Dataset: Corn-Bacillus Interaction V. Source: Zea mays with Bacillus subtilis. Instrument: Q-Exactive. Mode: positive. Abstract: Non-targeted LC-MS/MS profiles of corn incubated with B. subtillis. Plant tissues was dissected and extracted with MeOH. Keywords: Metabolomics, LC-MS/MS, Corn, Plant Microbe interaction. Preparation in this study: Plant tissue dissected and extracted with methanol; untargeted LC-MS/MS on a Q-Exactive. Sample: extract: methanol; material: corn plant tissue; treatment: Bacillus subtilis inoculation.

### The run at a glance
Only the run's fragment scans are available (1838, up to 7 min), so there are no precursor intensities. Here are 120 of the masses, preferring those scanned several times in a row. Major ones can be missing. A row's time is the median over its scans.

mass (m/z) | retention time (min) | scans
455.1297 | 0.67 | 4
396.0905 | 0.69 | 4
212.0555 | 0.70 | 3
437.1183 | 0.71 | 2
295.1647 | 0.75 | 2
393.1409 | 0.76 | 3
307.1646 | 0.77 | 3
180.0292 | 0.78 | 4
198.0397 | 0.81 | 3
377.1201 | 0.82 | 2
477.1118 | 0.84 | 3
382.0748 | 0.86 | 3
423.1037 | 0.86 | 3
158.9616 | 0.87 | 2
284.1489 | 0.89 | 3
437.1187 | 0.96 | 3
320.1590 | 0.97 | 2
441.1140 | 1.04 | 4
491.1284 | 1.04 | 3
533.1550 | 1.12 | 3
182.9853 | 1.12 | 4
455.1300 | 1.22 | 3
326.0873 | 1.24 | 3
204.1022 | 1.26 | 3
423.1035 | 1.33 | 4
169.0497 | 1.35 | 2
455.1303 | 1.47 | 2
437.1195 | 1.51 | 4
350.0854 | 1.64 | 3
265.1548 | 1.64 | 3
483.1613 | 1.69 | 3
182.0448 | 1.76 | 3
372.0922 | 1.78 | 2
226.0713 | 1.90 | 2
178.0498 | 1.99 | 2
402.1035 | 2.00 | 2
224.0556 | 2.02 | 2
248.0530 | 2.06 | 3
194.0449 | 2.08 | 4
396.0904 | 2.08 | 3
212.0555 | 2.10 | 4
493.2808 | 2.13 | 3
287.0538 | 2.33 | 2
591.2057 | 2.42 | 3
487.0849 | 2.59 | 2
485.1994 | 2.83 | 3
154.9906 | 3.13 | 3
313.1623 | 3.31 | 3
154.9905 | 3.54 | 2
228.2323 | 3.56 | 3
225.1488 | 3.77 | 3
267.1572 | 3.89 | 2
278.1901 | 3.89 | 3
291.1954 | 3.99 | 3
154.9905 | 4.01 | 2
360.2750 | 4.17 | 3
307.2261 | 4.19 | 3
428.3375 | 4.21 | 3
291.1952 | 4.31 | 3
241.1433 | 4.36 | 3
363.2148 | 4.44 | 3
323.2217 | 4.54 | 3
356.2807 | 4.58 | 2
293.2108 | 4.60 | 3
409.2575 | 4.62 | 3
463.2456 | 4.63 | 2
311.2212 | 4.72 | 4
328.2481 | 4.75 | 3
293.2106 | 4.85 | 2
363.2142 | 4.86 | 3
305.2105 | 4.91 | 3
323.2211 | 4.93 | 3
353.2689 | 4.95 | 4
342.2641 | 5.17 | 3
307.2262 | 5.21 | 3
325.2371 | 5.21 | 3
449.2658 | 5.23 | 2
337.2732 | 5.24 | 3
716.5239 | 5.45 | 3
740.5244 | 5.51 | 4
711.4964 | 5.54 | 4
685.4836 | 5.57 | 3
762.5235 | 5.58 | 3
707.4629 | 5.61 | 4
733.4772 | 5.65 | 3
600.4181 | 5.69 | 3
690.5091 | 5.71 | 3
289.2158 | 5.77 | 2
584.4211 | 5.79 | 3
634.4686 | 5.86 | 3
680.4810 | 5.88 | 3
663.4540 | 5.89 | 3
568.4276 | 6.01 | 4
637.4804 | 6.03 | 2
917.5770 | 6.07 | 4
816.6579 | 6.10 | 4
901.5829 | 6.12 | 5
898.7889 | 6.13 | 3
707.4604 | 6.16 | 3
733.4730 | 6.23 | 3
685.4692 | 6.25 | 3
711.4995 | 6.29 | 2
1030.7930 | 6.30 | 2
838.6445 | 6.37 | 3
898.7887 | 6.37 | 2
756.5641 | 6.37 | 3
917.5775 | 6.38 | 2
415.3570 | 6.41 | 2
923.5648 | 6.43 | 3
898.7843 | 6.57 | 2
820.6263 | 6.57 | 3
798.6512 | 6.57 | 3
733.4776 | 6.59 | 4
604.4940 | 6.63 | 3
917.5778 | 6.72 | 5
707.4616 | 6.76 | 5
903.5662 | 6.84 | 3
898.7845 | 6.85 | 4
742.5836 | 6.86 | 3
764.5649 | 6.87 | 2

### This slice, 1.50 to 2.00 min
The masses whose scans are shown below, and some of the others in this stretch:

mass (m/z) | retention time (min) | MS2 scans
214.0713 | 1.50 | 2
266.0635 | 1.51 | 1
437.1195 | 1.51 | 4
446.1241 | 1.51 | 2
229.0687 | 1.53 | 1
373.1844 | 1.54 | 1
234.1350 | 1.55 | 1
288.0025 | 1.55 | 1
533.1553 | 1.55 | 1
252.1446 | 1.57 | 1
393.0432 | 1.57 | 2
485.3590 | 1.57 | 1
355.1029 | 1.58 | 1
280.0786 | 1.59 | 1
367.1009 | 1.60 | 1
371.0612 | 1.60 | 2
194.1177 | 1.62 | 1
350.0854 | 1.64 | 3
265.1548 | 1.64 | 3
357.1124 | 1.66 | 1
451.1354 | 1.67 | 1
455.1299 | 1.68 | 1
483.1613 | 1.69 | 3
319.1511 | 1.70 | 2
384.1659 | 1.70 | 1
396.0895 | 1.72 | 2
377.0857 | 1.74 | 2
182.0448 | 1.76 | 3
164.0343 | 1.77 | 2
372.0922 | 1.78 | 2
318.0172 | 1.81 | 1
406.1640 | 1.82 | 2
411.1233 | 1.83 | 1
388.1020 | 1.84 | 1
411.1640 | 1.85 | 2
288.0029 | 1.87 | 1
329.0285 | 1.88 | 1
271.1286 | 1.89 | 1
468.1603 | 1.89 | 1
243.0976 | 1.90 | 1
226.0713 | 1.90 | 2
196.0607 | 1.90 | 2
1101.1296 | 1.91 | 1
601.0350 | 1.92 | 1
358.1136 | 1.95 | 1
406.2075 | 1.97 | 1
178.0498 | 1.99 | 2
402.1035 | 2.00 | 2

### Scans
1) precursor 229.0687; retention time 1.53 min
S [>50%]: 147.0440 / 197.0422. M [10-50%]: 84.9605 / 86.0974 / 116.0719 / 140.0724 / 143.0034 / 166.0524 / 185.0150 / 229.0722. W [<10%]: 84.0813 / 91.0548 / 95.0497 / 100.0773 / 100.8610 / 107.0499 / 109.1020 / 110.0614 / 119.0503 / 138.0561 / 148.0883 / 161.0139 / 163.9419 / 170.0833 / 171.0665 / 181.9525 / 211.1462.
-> Precursor loses CH4O to 197.0422. Low-mass fragments fit 91.0548 C7H7+.

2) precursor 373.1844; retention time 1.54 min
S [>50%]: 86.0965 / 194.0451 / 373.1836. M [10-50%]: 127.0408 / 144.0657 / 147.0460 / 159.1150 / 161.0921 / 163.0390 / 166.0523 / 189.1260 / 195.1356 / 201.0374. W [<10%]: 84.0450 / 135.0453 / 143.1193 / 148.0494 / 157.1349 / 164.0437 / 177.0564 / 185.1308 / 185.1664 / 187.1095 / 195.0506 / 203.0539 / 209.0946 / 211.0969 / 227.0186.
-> Low-mass fragments fit 161.0921 C6H13N2O3+, 144.0657 C6H10NO3+, 86.0965 C5H12N+, 84.0450 C4H6NO+.

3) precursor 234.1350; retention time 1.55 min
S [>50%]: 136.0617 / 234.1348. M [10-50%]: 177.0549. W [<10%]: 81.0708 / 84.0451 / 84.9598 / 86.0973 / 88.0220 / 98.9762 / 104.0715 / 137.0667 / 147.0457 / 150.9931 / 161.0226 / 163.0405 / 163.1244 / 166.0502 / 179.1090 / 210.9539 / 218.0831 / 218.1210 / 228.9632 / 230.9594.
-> Ion formula probably C10H20NO5+. This scan alone may not settle the call.

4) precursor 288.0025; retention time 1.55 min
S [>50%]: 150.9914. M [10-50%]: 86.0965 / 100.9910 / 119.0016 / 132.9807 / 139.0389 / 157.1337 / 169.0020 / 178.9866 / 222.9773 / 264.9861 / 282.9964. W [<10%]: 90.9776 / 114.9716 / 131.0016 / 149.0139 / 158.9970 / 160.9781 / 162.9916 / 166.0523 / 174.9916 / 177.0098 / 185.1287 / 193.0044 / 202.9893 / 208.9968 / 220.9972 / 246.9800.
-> Likely calcium adduct ion: CaC9H9N2O5Na+. (p = 0.73)

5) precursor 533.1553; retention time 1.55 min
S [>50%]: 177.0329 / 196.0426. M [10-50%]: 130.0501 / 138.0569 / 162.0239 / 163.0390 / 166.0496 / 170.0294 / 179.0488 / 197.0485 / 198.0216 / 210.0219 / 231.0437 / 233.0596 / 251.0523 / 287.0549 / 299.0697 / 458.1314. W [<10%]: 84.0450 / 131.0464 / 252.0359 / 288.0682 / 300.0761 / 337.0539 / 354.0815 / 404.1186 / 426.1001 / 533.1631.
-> C20H29N4O11S+; most likely C20H28N4O11S as [M+H]+. No structure assigned. (p = 0.79).
Assigned peaks: 130.0501 C5H8NO3+; 162.0239 C8H6N2S+•; 163.0390 C9H7O3+; 166.0496 C8H8NO3+; 170.0294 C3H8NO7+; 196.0426 C9H10NO2S+; 198.0216 C8H8NO3S+; 210.0219 C9H8NO3S+; 252.0359 C7H10NO9+; 299.0697 C12H15N2O5S+; 300.0761 C9H18NO8S+; 404.1186 C16H22NO11+; 458.1314 C14H26N4O11S+•

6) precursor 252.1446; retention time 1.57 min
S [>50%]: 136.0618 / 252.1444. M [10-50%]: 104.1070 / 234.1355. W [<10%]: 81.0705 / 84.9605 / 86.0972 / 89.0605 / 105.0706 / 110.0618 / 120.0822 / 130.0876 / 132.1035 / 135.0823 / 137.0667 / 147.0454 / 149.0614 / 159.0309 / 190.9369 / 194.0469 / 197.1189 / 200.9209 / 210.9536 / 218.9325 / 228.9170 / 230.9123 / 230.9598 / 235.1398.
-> Ion formula probably C10H22NO6+. Another ion of the same compound would help confirm this.

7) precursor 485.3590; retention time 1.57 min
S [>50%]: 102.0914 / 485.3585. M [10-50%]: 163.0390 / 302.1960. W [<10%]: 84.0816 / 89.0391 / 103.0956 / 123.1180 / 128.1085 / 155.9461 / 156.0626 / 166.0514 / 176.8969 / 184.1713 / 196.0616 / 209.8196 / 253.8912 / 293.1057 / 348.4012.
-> [M+H]+ of C26H48N2O6, probably CC1(C)CC(OC(=O)CCC(=O)OC2CC(C)(C)N(CCO)C(C)(C)C2)CC(C)(C)N1CCO. (p = 0.71).
Assigned peaks: 102.0914 C5H12NO+; 163.0390 C9H7O3+; 302.1960 C15H28NO5+ (*OC(=O)CCC(=O)OC1CC(C)(C)N(CCO)C(C)(C)C1); 485.3585 precursor
Chance of each structure for C26H48N2O6 [M+H]+: CC1(C)CC(OC(=O)CCC(=O)OC2CC(C)(C)N(CCO)C(C)(C)C2)CC(C)(C)N1CCO, p=71%; CCON1C(C)(C)CC(OC(=O)CCC(=O)OC2CC(C)(C)N(OCC)C(C)(C)C2)CC1(C)C, p=4%; other, p=25%

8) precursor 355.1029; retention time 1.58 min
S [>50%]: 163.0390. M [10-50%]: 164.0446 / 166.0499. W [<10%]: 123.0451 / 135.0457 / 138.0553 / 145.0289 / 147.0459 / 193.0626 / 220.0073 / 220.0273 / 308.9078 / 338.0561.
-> [M+H]+ of C16H18O9; a weak lead is Chlorogenic Acid, O=C(C=Cc1ccc(O)c(O)c1)OC1CC(O)(C(=O)O)CC(O)C1O or something close to it. Another ion of the same compound would help confirm this. (p = 0.58).
Assigned peaks: 145.0289 C9H5O2+; 163.0390 C9H7O3+

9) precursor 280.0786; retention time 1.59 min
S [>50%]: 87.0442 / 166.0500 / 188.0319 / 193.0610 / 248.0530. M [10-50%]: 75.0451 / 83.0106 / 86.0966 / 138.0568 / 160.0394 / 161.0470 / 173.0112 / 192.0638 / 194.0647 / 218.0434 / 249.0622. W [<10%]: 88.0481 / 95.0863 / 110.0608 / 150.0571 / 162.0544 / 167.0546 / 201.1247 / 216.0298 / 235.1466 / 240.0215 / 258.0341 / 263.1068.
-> Precursor loses CH4O to 248.0530. Low-mass fragments fit 87.0442 C4H7O2+, 86.0966 C5H12N+, 75.0451 C3H7O2+.

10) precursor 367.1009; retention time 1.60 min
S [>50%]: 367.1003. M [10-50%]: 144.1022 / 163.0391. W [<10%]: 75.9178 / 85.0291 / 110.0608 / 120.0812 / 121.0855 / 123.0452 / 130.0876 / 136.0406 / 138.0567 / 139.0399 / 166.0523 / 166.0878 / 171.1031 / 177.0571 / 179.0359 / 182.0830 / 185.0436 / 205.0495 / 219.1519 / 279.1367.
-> Precursor loses C6H10O5 to 205.0495. Low-mass fragments fit 144.1022 C7H14NO2+, 139.0399 C7H7O3+, 120.0812 C8H10N+, 110.0608 C6H8NO+, 85.0291 C4H5O2+.

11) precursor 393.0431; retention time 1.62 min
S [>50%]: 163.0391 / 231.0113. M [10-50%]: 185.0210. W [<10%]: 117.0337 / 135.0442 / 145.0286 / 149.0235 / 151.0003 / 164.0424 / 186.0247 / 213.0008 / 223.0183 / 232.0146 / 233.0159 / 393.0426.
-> Tentatively 2-O-Caffeoylhydroxycitric acid, O=C(O)CC(O)(C(=O)O)C(OC(=O)C=Cc1ccc(O)c(O)c1)C(=O)O (C15H14O11, [M+Na]+). (p = 0.59).
Assigned peaks: 145.0286 C9H5O2+; 163.0391 C9H7O3+; 185.0210 C9H6NaO3+; 231.0113 C6H8NaO8+; 393.0426 precursor
Chance of each structure for C15H14O11 [M+Na]+: 2-O-Caffeoylhydroxycitric acid, O=C(O)CC(O)(C(=O)O)C(OC(=O)C=Cc1ccc(O)c(O)c1)C(=O)O, p=59%; other, p=41%

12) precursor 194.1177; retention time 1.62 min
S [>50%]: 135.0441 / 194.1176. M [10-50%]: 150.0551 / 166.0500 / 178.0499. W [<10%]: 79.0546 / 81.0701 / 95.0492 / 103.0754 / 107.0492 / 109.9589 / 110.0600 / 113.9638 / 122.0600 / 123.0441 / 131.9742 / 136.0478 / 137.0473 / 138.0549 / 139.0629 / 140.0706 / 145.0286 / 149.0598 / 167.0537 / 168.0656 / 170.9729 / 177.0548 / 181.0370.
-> C11H16NO2+; most likely C11H15NO2 as [M+H]+. No structure assigned. (p = 0.71).
Assigned peaks: 95.0492 C6H7O+ loss of C5H9NO; 107.0492 C7H7O+ loss of C4H9NO; 110.0600 C6H8NO+ loss of C5H8O; 122.0600 C7H8NO+ loss of C4H8O; 123.0441 C7H7O2+ loss of C4H9N; 135.0441 C8H7O2+ loss of C3H9N; 140.0706 C7H10NO2+ loss of C4H6; 150.0551 C8H8NO2+ loss of C3H8; 194.1176 precursor

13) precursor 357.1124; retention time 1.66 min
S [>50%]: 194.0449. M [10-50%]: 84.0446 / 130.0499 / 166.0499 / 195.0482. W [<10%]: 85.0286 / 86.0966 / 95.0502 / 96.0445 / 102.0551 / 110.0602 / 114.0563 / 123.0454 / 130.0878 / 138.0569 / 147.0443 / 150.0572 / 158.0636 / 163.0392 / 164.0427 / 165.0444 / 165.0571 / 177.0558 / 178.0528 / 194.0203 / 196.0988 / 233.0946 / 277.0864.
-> Low-mass fragments fit 130.0499 C5H8NO3+, 102.0551 C4H8NO2+, 86.0966 C5H12N+, 84.0446 C4H6NO+. Candidate ion formulas, none certain: C15H21N2O6S+, score 0.16.

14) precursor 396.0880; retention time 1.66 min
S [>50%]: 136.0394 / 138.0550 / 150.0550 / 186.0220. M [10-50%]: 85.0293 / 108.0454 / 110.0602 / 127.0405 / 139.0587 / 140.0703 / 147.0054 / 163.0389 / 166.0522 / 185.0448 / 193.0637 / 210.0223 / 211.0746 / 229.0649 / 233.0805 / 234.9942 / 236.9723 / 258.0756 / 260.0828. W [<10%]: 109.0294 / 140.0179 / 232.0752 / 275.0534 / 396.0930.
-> Likely calcium adduct ion: CaC12H24N2O8S+. (p = 0.54)

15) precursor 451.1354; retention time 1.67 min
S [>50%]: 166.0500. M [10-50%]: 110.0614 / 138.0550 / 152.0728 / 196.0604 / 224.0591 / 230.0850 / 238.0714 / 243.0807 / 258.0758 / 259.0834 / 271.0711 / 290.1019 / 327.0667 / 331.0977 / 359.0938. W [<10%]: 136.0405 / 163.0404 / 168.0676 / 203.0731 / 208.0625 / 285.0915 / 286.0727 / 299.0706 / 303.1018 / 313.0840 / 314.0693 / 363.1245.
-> Ion formula probably C20H23N2O10+. (p = 0.59).
Assigned peaks: 138.0550 C7H8NO2+; 166.0500 C8H8NO3+; 196.0604 C9H10NO4+; 224.0591 C13H8N2O2+•; 230.0850 C16H10N2+•; 238.0714 C11H12NO5+; 243.0807 C18H11O+; 258.0758 C14H12NO4+; 259.0834 C14H13NO4+•; 271.0711 C14H11N2O4+; 285.0915 C8H17N2O9+; 286.0727 C15H12NO5+; 290.1019 C15H16NO5+; 299.0706 C8H15N2O10+; 313.0840 C16H13N2O5+

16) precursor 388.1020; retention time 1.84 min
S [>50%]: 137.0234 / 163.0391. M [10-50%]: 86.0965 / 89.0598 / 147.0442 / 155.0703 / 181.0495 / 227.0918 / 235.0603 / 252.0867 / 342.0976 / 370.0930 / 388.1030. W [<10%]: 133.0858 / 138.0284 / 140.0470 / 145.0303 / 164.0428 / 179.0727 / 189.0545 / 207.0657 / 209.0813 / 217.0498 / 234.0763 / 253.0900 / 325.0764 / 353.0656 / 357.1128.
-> C19H18NO8+; most likely C19H17NO8 as [M+H]+. No structure assigned. (p = 0.96).
Assigned peaks: 89.0598 C4H9O2+; 137.0234 C7H5O3+; 147.0442 C9H7O2+; 155.0703 C8H11O3+; 163.0391 C9H7O3+; 181.0495 C9H9O4+; 189.0545 C11H9O3+; 207.0657 C11H11O4+; 209.0813 C11H13O4+; 217.0498 C12H9O4+; 234.0763 C12H12NO4+; 235.0603 C12H11O5+; 252.0867 C12H14NO5+; 342.0976 C18H16NO6+ loss of CH2O2; 353.0656 C19H13O7+ loss of H2O + NH3; 370.0930 C19H16NO7+ loss of H2O; 388.1030 precursor

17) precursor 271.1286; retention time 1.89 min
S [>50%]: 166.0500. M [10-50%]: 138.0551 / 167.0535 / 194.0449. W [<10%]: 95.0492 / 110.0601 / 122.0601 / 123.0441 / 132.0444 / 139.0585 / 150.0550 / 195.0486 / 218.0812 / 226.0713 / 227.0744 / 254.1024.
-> Ion formula probably C12H19N2O5+. (p = 0.52).
Assigned peaks: 110.0601 C6H8NO+; 122.0601 C7H8NO+; 138.0551 C7H8NO2+; 166.0500 C8H8NO3+; 194.0449 C9H8NO4+; 226.0713 C10H12NO5+ loss of C2H7N
Chance of each structure for C12H15NO5 [M+NH4]+: CCOC1Oc2cc(OC)ccc2N(OC)C1=O (in silico), p=11%; other, p=89%

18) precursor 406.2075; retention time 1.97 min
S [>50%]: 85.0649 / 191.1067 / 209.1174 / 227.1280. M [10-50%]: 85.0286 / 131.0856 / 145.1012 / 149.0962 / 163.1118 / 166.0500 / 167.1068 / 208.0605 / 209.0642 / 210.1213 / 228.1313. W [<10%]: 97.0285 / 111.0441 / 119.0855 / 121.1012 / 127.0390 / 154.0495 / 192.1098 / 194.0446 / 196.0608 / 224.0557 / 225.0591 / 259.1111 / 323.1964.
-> Composition C18H32NO9+; not identified further. (p = 0.91).
Assigned peaks: 85.0286 C4H5O2+; 85.0649 C5H9O+; 97.0285 C5H5O2+; 111.0441 C6H7O2+; 119.0855 C9H11+; 121.1012 C9H13+; 127.0390 C6H7O3+; 131.0856 C10H11+; 145.1012 C11H13+; 149.0962 C10H13O+; 154.0495 C7H8NO3+; 163.1118 C11H15O+; 166.0500 C8H8NO3+; 167.1068 C10H15O2+; 191.1067 C12H15O2+; 194.0446 C9H8NO4+; 196.0608 C9H10NO4+; 208.0605 C10H10NO4+; 209.1174 C12H17O3+; 227.1280 C12H19O4+

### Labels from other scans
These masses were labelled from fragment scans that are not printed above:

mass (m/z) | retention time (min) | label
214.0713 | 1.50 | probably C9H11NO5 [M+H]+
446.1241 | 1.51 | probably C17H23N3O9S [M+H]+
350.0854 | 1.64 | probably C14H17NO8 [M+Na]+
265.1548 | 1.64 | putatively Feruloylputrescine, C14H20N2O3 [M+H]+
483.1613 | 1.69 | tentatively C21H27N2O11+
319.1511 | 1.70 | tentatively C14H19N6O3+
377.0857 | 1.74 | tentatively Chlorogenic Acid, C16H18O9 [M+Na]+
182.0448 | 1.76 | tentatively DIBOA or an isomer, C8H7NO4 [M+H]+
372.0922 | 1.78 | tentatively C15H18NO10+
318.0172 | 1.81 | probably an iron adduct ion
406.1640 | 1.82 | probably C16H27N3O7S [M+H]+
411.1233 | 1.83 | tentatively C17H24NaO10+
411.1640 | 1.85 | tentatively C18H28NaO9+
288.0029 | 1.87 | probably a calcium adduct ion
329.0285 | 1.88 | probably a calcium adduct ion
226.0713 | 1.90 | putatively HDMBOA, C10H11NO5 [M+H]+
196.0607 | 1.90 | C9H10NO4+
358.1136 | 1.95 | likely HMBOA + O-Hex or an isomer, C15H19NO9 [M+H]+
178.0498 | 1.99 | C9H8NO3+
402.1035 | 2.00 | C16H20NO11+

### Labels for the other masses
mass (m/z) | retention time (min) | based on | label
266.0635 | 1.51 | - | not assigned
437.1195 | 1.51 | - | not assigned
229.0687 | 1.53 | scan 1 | not assigned
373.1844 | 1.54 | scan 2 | not assigned
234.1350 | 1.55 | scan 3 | tentatively C10H20NO5+
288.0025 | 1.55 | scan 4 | probably a calcium adduct ion
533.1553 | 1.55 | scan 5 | probably C20H28N4O11S [M+H]+
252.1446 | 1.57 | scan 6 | tentatively C10H22NO6+
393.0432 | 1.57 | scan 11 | tentatively 2-O-Caffeoylhydroxycitric acid, C15H14O11 [M+Na]+
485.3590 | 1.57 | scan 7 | likely CC1(C)CC(OC(=O)CCC(=O)OC2CC(C)(C)N(CCO)C(C)(C)C2)CC(C)(C)N1CCO, C26H48N2O6 [M+H]+, usually a lab contaminant
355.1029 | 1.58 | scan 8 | tentatively Chlorogenic Acid or an isomer, C16H18O9 [M+H]+
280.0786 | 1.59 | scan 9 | not assigned
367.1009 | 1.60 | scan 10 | not assigned
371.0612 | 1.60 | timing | probably [M+H]+ of the molecule that gives 393.0432 (tentatively 2-O-Caffeoylhydroxycitric acid)
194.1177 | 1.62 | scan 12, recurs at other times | probably C11H15NO2 [M+H]+ (perhaps background, or a peak's tail)
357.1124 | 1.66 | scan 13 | not assigned
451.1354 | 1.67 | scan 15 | tentatively C20H23N2O10+
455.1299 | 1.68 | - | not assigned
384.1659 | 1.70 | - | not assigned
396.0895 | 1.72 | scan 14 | probably a calcium adduct ion
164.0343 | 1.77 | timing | probably [M+H-H2O]+ of the molecule that gives 182.0448 (tentatively DIBOA or an isomer)
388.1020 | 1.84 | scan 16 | probably C19H17NO8 [M+H]+
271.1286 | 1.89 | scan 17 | tentatively C12H19N2O5+
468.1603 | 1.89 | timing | probably [2M+NH4]+ of the molecule that gives 226.0713 (putatively HDMBOA)
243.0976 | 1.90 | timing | probably [M+NH4]+ of the molecule that gives 226.0713 (putatively HDMBOA)
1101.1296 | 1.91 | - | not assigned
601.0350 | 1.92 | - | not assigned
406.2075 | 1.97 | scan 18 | C18H32NO9+

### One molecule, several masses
- At 1.57 min, 2 masses probably come from one molecule, tentatively 2-O-Caffeoylhydroxycitric acid (C15H14O11): 393.0432 [M+Na]+ and 371.0612 [M+H]+.
- At 1.76 min, 2 masses probably come from one molecule, tentatively DIBOA or an isomer (C8H7NO4): 182.0448 [M+H]+ and 164.0343 [M+H-H2O]+.
- At 1.90 min, 3 masses probably come from one molecule, putatively HDMBOA (C10H11NO5): 226.0713 [M+H]+, 243.0976 [M+NH4]+ and 468.1603 [2M+NH4]+.